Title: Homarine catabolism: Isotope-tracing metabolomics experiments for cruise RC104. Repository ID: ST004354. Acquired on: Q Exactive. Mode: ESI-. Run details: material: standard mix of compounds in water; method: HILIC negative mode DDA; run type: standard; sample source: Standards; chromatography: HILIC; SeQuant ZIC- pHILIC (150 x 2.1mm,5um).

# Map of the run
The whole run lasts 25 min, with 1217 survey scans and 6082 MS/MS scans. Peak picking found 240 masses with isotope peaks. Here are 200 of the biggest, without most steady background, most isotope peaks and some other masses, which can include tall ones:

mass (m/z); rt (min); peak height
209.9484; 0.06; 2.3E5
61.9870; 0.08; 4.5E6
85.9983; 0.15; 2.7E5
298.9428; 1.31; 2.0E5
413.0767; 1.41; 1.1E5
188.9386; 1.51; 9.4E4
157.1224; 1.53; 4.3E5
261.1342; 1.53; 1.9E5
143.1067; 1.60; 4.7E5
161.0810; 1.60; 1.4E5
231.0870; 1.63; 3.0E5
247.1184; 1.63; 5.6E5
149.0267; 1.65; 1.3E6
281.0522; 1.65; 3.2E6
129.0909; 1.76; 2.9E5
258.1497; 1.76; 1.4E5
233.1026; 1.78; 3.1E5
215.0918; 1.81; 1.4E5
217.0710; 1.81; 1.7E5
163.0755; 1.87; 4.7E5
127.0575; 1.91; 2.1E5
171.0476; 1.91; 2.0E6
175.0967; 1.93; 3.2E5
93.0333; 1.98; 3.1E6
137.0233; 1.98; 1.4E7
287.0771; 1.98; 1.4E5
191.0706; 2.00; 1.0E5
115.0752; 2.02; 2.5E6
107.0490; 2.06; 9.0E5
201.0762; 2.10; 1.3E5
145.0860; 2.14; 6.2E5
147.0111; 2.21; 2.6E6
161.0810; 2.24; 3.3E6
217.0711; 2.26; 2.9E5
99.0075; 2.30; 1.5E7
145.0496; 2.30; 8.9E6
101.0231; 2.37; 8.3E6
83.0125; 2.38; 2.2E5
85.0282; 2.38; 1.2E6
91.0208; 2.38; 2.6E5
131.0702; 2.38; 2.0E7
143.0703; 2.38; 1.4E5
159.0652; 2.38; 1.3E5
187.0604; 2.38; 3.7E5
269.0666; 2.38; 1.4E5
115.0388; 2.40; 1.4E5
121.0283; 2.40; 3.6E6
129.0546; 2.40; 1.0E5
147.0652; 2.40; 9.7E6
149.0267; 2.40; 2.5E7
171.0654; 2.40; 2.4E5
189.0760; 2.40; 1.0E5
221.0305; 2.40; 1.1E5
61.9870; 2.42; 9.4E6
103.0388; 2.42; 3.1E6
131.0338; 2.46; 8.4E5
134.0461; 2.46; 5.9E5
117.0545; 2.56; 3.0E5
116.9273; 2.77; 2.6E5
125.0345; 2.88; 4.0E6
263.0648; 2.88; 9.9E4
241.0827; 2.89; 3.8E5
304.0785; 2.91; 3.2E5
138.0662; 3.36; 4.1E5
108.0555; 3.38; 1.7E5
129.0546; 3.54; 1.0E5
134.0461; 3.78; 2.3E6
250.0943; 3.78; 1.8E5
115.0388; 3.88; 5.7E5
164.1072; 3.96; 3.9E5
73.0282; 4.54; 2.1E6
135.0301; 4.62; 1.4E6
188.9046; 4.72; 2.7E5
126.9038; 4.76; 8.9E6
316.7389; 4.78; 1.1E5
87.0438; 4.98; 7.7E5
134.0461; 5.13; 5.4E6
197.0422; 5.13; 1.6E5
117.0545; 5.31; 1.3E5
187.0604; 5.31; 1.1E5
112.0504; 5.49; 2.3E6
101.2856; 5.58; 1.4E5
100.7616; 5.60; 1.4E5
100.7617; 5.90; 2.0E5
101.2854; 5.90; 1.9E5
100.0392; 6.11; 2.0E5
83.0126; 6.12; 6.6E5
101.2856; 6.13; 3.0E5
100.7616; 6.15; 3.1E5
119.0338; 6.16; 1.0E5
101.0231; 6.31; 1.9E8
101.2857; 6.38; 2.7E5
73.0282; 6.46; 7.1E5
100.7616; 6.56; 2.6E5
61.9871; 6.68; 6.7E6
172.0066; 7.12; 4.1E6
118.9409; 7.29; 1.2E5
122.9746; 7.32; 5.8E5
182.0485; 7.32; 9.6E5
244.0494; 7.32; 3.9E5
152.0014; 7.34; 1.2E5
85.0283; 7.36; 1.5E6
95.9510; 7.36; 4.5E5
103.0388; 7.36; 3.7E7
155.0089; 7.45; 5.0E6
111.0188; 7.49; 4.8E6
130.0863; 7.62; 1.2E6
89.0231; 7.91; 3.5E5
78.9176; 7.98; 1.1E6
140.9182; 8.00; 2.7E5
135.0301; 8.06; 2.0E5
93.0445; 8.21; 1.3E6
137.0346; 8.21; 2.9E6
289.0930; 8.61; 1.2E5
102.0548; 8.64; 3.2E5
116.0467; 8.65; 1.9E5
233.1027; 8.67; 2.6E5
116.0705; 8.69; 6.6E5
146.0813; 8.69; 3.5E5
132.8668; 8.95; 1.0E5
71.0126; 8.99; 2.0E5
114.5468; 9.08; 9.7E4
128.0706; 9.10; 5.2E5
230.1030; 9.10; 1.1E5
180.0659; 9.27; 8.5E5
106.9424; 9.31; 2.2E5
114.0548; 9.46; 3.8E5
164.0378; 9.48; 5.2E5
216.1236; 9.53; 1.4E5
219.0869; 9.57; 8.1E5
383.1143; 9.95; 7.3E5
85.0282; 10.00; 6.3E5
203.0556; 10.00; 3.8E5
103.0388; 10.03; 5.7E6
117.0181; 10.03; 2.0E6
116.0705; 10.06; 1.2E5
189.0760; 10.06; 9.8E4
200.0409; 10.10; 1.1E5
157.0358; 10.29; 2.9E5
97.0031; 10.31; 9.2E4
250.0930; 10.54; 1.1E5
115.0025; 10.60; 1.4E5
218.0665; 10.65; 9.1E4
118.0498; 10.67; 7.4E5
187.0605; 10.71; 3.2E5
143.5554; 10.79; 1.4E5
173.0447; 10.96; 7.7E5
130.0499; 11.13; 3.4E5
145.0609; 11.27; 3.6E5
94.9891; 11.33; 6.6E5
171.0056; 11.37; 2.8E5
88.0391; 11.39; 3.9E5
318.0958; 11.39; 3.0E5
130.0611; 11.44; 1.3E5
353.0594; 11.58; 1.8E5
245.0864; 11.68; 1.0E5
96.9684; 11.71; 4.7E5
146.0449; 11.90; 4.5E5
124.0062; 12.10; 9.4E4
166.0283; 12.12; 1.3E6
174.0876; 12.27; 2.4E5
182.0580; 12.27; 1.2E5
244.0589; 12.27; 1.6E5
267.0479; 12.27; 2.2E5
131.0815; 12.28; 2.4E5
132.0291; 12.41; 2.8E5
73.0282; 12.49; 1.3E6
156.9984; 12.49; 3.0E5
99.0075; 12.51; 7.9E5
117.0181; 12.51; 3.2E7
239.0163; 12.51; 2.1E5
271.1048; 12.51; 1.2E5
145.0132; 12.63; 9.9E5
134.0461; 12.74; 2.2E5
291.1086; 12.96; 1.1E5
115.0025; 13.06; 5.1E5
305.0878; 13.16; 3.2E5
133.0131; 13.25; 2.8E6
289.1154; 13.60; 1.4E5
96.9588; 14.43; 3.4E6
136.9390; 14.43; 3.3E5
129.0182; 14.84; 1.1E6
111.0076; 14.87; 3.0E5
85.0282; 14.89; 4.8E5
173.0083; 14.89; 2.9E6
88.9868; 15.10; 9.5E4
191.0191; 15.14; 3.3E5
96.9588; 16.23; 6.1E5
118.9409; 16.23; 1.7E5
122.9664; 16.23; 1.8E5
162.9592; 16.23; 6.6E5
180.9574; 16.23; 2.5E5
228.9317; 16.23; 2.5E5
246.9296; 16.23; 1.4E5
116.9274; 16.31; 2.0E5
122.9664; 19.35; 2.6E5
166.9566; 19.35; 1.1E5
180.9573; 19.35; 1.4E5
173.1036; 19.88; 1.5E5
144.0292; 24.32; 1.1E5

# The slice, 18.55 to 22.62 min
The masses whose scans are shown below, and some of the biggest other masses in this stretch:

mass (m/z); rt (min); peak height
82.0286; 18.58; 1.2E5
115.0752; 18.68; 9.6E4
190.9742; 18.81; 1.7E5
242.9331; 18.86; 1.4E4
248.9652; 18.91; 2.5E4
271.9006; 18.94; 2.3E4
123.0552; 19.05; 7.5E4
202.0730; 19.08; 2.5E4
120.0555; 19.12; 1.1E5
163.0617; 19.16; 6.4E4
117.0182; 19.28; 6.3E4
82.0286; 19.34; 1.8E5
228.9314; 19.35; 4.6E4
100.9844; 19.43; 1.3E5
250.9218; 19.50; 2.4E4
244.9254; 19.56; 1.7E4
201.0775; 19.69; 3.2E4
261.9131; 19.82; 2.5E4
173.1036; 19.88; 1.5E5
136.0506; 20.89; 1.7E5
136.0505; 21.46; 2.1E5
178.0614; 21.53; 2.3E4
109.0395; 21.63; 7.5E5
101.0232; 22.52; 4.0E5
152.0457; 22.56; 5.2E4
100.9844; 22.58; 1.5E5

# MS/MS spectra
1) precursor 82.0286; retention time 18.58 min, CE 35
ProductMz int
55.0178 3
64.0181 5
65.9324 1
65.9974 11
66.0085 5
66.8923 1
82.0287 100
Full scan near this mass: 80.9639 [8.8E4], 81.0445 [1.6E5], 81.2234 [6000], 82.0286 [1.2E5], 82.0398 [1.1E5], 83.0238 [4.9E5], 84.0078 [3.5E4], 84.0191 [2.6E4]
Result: Losses from the precursor: H2O to 64.0181, HCN to 55.0178. Small ions: 55.0178 C3H3O-.

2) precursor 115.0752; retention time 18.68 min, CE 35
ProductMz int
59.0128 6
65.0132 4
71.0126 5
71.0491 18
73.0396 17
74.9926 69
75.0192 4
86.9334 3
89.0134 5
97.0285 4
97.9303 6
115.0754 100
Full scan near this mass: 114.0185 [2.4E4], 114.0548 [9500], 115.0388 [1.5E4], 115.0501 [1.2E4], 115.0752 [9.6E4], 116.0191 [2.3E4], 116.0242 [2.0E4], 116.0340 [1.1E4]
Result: Small ions: 73.0396 C2H5N2O-, 71.0126 C3H3O2-, 59.0128 C2H3O2-.

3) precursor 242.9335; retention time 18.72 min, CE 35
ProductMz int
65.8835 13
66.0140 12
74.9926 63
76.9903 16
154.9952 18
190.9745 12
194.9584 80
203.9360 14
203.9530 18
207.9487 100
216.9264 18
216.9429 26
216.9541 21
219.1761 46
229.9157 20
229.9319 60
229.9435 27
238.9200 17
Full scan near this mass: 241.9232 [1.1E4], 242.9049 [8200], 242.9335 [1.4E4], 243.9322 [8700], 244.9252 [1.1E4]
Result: Reads as inorganic or metal-containing ion. Confidence 0.80.

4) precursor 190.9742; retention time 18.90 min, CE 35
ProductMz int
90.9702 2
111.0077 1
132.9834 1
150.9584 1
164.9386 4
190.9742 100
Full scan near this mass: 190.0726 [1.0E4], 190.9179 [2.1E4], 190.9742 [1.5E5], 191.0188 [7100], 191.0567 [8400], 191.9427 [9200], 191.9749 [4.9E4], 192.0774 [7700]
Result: Losses from the precursor: HPO3 to 111.0077. Small ions: 111.0077 C5H3O3-.

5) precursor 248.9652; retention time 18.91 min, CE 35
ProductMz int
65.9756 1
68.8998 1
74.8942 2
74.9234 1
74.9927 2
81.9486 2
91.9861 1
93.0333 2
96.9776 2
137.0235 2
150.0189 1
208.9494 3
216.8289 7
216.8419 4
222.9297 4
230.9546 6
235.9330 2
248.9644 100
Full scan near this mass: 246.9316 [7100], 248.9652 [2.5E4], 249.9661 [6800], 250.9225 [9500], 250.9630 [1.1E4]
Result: Reads as inorganic or metal-containing ion. Confidence 0.65.

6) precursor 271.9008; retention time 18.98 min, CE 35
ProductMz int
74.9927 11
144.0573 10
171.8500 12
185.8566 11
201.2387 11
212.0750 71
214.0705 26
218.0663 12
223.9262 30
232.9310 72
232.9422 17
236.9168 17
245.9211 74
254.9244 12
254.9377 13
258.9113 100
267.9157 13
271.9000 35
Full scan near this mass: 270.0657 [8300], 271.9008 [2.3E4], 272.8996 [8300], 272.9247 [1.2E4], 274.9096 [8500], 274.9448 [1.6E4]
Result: Reads as inorganic or metal-containing ion. Confidence 0.80.

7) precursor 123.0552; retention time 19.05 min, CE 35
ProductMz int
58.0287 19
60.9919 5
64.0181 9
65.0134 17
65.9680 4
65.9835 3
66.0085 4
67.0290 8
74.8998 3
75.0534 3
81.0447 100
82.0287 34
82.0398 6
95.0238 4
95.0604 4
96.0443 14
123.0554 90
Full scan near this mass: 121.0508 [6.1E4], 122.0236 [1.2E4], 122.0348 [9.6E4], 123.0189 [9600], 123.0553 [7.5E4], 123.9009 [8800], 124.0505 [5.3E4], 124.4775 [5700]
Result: Losses from the precursor: HCN to 96.0443, C2H2O to 81.0447. Tentative formulas, best first: C6H7N2O- 0.81. The first would be C6H8N2O as [M-H]-. Under C6H7N2O-: assigned product ions: 96.0443 C5H6NO-, 82.0287 C4H4NO-, 81.0447 C4H5N2-, 67.0290 C3H3N2-, 65.0134 C3HN2-, 64.0181 C4H2N-, 58.0287 C2H4NO-.

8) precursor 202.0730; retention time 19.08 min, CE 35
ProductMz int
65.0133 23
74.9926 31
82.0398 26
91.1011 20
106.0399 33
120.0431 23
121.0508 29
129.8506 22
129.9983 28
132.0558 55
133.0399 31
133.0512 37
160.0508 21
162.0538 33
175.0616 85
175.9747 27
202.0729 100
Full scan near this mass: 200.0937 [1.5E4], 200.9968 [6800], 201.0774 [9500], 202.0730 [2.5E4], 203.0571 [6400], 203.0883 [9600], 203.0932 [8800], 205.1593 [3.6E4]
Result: Best ion formula, uncertain: C9H8N5O-. Confidence 0.51.
Peaks: 202.0729 C9H8N5O- precursor; 175.0616 C8H7N4O- (HCN lost); 160.0508 C8H6N3O- (CH2N2 lost); 133.0512 C6H5N4- (C3H3NO lost); 133.0399 C7H5N2O- (C2H3N3 lost); 132.0558 C7H6N3- (C2H2N2O lost); 121.0508 C5H5N4- (C4H3NO lost); 106.0399 C5H4N3- (C4H4N2O lost); 82.0398 C3H4N3-; 65.0133 C3HN2-

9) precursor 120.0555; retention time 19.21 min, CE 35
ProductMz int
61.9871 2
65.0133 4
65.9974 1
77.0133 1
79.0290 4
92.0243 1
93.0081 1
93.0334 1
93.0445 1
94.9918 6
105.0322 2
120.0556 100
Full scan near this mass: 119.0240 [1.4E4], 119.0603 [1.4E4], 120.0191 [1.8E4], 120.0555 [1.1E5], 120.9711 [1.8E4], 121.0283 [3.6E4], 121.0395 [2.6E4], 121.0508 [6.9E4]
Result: Losses from the precursor: HCN to 93.0445, C2H4 to 92.0243.

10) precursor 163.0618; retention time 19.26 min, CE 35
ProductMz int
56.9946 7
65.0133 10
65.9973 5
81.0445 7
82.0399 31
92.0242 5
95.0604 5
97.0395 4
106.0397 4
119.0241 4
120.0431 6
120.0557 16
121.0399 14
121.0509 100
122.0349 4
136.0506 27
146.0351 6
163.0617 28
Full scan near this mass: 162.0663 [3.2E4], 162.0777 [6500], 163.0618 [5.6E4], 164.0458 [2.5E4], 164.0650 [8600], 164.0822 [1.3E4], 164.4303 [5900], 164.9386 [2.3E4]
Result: Best ion formula, uncertain: C7H7N4O-. Another ion of the same compound would help confirm this. Confidence 0.76.
Peaks: 163.0617 C7H7N4O- precursor; 146.0351 C7H4N3O- (NH3 lost); 136.0506 C6H6N3O- (HCN lost); 121.0509 C5H5N4- (C2H2O lost); 121.0399 C6H5N2O- (CH2N2 lost); 120.0557 C6H6N3- (HNCO lost); 106.0397 C5H4N3- (C2H3NO lost); 95.0604 C5H7N2- (C2N2O lost); 92.0242 C4H2N3- (C3H5NO lost); 82.0399 C3H4N3- (C4H3NO lost); 81.0445 C4H5N2- (C3H2N2O lost); 65.9973 C3NO- (C4H7N3 lost); 65.0133 C3HN2- (C4H6N2O lost)

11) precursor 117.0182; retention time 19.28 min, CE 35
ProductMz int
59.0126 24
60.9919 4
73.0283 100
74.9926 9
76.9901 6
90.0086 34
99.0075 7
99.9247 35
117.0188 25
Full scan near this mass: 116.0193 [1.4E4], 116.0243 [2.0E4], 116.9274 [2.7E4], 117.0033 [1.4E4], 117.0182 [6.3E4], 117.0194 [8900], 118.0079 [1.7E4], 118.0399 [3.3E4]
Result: C4H5O4-; most likely C4H6O4 as [M-H]-. No structure assigned. Confidence 0.89.
Candidates for C4H6O4 [M-H]-, with the chance of each: 0.12 Succinic acid, O=C(O)CCC(=O)O; 0.06 2-(2-hydroxyoxiran-2-yl)acetic acid, O=C(O)CC1(O)CO1; 0.06 Erythronolactone, O=C1OCC(O)C1O; 0.04 3-Methoxy-3-oxopropanoic acid, COC(=O)CC(=O)O; 0.72 none of these
Peaks: 117.0188 C4H5O4- precursor; 99.0075 C4H3O3- (H2O lost); 73.0283 C3H5O2- (CO2 lost); 59.0126 C2H3O2- (C2H2O2 lost)

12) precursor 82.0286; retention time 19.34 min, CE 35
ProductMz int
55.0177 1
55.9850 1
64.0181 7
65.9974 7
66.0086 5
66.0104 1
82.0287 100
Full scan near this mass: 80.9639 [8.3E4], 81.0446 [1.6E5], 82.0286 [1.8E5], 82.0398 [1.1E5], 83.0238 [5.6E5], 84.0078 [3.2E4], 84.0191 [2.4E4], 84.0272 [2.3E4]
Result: Losses from the precursor: H2O to 64.0181, HCN to 55.0177. Small ions: 55.0177 C3H3O-.

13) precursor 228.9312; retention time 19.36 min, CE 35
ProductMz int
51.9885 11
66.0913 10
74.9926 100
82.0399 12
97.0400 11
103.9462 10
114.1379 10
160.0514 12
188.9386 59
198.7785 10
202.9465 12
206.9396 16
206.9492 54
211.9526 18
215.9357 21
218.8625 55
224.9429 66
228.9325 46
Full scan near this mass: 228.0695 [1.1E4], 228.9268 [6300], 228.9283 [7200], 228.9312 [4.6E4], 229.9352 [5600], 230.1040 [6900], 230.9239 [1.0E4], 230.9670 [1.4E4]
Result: Reads as inorganic or metal-containing ion. Confidence 0.65.

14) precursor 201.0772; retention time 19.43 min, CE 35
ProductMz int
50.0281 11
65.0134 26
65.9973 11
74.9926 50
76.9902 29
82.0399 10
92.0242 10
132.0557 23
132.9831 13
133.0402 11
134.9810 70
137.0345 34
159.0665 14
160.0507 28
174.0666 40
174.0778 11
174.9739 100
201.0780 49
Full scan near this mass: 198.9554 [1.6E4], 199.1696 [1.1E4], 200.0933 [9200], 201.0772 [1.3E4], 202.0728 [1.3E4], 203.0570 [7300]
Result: Best ion formula, uncertain: C9H13O5-. Another ion of the same compound would help confirm this. Some main peaks are unassigned, so the spectrum may be mixed.

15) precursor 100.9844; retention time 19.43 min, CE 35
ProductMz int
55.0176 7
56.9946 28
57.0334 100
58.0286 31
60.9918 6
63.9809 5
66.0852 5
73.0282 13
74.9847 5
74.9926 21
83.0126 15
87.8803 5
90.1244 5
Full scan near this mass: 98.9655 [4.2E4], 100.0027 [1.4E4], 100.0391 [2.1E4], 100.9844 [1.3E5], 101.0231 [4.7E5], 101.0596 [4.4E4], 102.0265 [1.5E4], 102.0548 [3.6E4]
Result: No annotation. The spectrum may be mixed.

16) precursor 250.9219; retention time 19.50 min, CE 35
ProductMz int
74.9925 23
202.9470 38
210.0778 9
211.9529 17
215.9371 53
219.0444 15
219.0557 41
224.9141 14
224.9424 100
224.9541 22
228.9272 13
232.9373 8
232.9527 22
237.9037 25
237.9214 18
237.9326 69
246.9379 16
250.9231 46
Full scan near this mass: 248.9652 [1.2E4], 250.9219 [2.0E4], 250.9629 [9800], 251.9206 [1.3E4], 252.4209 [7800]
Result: Reads as inorganic or metal-containing ion. Confidence 0.80.

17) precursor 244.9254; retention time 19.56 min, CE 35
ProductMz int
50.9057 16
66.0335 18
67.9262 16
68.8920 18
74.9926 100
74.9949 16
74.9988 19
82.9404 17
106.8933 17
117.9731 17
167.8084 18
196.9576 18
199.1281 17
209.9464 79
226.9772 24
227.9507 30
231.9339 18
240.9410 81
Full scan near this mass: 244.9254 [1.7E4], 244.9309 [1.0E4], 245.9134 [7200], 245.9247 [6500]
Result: Reads as inorganic or metal-containing ion. Confidence 0.65.

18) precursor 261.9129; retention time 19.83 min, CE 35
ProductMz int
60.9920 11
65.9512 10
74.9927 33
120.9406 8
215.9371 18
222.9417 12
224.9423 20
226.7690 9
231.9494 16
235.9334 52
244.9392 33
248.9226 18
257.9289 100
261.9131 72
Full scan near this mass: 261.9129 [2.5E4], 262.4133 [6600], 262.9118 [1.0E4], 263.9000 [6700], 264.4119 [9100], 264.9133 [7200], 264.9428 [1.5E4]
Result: Reads as inorganic or metal-containing ion. Confidence 0.80.

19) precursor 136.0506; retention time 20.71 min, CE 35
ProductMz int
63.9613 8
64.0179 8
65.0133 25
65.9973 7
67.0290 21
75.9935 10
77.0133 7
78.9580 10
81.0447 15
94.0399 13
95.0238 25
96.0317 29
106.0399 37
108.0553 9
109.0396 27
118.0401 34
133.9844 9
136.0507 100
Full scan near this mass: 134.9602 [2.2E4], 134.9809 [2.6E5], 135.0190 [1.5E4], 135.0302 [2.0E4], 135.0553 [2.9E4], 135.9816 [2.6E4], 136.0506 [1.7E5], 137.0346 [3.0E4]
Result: Level 4: C6H6N3O-.
Peaks: 136.0507 C6H6N3O- precursor; 118.0401 C6H4N3- (H2O lost); 109.0396 C5H5N2O- (HCN lost); 108.0553 C5H6N3- (CO lost); 106.0399 C5H4N3- (CH2O lost); 95.0238 C4H3N2O- (C2H3N lost); 94.0399 C4H4N3- (C2H2O lost); 81.0447 C4H5N2- (C2HNO lost); 77.0133 C4HN2- (C2H5NO lost); 67.0290 C3H3N2- (C3H3NO lost); 65.9973 C3NO- (C3H6N2 lost); 65.0133 C3HN2- (C3H5NO lost); 64.0179 C4H2N- (C2H4N2O lost)

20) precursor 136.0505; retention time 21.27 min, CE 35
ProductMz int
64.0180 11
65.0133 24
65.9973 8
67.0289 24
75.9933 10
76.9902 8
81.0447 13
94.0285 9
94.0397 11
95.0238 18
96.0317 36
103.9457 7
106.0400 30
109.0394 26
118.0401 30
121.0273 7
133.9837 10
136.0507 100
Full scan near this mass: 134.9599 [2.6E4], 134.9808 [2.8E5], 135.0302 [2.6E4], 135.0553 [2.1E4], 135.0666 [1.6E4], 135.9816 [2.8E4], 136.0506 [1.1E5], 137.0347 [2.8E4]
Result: Best ion formula, uncertain: C6H6N3O-. May be an in-source fragment. Confidence 0.75.
Peaks: 136.0507 C6H6N3O- precursor; 118.0401 C6H4N3- (H2O lost); 109.0394 C5H5N2O- (HCN lost); 106.0400 C5H4N3- (CH2O lost); 95.0238 C4H3N2O- (C2H3N lost); 94.0397 C4H4N3- (C2H2O lost); 94.0285 C5H4NO- (CH2N2 lost); 81.0447 C4H5N2- (C2HNO lost); 67.0289 C3H3N2- (C3H3NO lost); 65.9973 C3NO- (C3H6N2 lost); 65.0133 C3HN2- (C3H5NO lost); 64.0180 C4H2N- (C2H4N2O lost)

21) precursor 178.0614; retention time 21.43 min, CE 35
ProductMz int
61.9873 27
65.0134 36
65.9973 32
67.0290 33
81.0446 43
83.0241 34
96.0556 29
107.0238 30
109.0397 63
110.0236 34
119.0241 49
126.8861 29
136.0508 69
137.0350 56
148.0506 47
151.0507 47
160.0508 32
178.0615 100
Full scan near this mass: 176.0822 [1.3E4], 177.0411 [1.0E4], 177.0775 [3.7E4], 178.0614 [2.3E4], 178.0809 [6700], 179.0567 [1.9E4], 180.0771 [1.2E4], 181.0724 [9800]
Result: Best ion formula, uncertain: C8H8N3O2-. Confidence 0.74.
Peaks: 178.0615 C8H8N3O2- precursor; 160.0508 C8H6N3O- (H2O lost); 151.0507 C7H7N2O2- (HCN lost); 148.0506 C7H6N3O- (CH2O lost); 137.0350 C6H5N2O2- (C2H3N lost); 136.0508 C6H6N3O- (C2H2O lost); 110.0236 C5H4NO2- (C3H4N2 lost); 109.0397 C5H5N2O- (C3H3NO lost); 107.0238 C5H3N2O- (C3H5NO lost); 96.0556 C4H6N3- (C4H2O2 lost); 83.0241 C3H3N2O- (C5H5NO lost); 81.0446 C4H5N2- (C4H3NO2 lost); 67.0290 C3H3N2-; 65.9973 C3NO-; 65.0134 C3HN2-

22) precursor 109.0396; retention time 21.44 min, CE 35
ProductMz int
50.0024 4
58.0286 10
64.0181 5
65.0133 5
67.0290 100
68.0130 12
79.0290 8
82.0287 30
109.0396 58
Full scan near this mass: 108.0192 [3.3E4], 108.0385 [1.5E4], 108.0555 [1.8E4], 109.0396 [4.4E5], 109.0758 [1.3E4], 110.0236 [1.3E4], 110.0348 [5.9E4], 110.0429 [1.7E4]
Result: Best ion formula, uncertain: C5H5N2O-. May be an in-source fragment. Confidence 0.61.
Peaks: 109.0396 C5H5N2O- precursor; 82.0287 C4H4NO- (HCN lost); 79.0290 C4H3N2- (CH2O lost); 68.0130 C3H2NO- (C2H3N lost); 67.0290 C3H3N2- (C2H2O lost); 65.0133 C3HN2- (C2H4O lost); 64.0181 C4H2N- (CH3NO lost); 50.0024 C3N- (C2H5NO lost)

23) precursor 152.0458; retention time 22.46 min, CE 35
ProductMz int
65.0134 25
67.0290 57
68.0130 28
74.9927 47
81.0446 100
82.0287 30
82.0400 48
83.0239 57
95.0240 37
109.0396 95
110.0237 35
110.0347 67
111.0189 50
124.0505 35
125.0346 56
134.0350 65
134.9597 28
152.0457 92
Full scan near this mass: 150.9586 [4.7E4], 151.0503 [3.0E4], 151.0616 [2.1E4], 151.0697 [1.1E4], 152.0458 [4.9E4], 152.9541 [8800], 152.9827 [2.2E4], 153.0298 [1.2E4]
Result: Best ion formula, uncertain: C6H6N3O2-. Confidence 0.77.
Peaks: 152.0457 C6H6N3O2- precursor; 134.0350 C6H4N3O- (H2O lost); 125.0346 C5H5N2O2- (HCN lost); 124.0505 C5H6N3O- (CO lost); 111.0189 C4H3N2O2- (C2H3N lost); 110.0347 C4H4N3O- (C2H2O lost); 110.0237 C5H4NO2- (CH2N2 lost); 109.0396 C5H5N2O- (HNCO lost); 95.0240 C4H3N2O- (C2H3NO lost); 83.0239 C3H3N2O- (C3H3NO lost); 82.0400 C3H4N3- (C3H2O2 lost); 82.0287 C4H4NO- (C2H2N2O lost); 81.0446 C4H5N2- (C2HNO2 lost); 68.0130 C3H2NO- (C3H4N2O lost); 67.0290 C3H3N2- (C3H3NO2 lost); 65.0134 C3HN2- (C3H5NO2 lost)

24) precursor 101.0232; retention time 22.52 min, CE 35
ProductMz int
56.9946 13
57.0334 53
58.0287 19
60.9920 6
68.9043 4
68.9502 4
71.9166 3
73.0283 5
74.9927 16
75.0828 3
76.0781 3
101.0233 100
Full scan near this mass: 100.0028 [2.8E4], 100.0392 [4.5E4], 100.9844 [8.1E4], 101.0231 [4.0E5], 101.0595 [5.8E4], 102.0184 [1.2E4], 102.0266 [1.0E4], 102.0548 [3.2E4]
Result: Best ion formula, uncertain: C4H5O3-. Confidence 0.83.
Peaks: 101.0233 C4H5O3- precursor; 73.0283 C3H5O2- (CO lost); 60.9920 CHO3- (C3H4 lost); 57.0334 C3H5O- (CO2 lost)

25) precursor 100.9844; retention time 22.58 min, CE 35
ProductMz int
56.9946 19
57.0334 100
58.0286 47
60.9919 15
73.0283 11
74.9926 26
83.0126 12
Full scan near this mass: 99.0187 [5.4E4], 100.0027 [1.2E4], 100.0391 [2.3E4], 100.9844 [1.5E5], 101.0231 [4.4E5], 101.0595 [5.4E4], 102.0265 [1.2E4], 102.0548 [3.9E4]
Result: Unassigned. The spectrum may be mixed.

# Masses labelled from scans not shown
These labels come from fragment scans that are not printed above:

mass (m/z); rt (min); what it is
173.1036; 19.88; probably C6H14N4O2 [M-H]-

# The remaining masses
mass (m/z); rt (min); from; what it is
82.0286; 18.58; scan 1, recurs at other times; unknown (perhaps background, or a peak's tail)
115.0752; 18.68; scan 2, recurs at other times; unknown (perhaps background, or a peak's tail)
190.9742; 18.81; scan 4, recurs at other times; unknown (perhaps background, or a peak's tail)
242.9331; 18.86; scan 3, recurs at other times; probably an inorganic or metal-containing ion (perhaps background, or a peak's tail)
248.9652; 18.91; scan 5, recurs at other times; probably an inorganic or metal-containing ion (perhaps background, or a peak's tail)
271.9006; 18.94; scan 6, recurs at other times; probably an inorganic or metal-containing ion (perhaps background, or a peak's tail)
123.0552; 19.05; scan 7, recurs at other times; unknown (perhaps background, or a peak's tail)
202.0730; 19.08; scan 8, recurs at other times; tentatively C9H8N5O- (perhaps background, or a peak's tail)
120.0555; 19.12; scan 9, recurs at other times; unknown (perhaps background, or a peak's tail)
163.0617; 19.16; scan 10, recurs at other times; tentatively C7H7N4O- (perhaps background, or a peak's tail)
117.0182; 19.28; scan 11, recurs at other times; probably C4H6O4 [M-H]- (perhaps background, or a peak's tail)
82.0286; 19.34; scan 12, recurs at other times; unknown (perhaps background, or a peak's tail)
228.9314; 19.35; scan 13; probably an inorganic or metal-containing ion
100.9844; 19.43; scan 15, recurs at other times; unknown (perhaps background, or a peak's tail)
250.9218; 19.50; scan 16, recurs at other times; probably an inorganic or metal-containing ion (perhaps background, or a peak's tail)
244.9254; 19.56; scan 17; probably an inorganic or metal-containing ion
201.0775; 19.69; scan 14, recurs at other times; tentatively C9H13O5- (the spectrum may be mixed) (perhaps background, or a peak's tail)
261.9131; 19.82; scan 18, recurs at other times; probably an inorganic or metal-containing ion (perhaps background, or a peak's tail)
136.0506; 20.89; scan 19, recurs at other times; C6H6N3O- (perhaps background, or a peak's tail)
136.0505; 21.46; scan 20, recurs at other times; tentatively C6H6N3O- (perhaps background, or a peak's tail)
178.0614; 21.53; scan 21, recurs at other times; tentatively C8H8N3O2- (perhaps background, or a peak's tail)
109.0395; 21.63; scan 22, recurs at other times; tentatively C5H5N2O- (perhaps background, or a peak's tail)
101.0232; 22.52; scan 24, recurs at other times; tentatively C4H5O3- (perhaps background, or a peak's tail)
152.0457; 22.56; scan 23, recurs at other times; tentatively C6H6N3O2- (perhaps background, or a peak's tail)
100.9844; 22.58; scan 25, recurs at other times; unknown (perhaps background, or a peak's tail)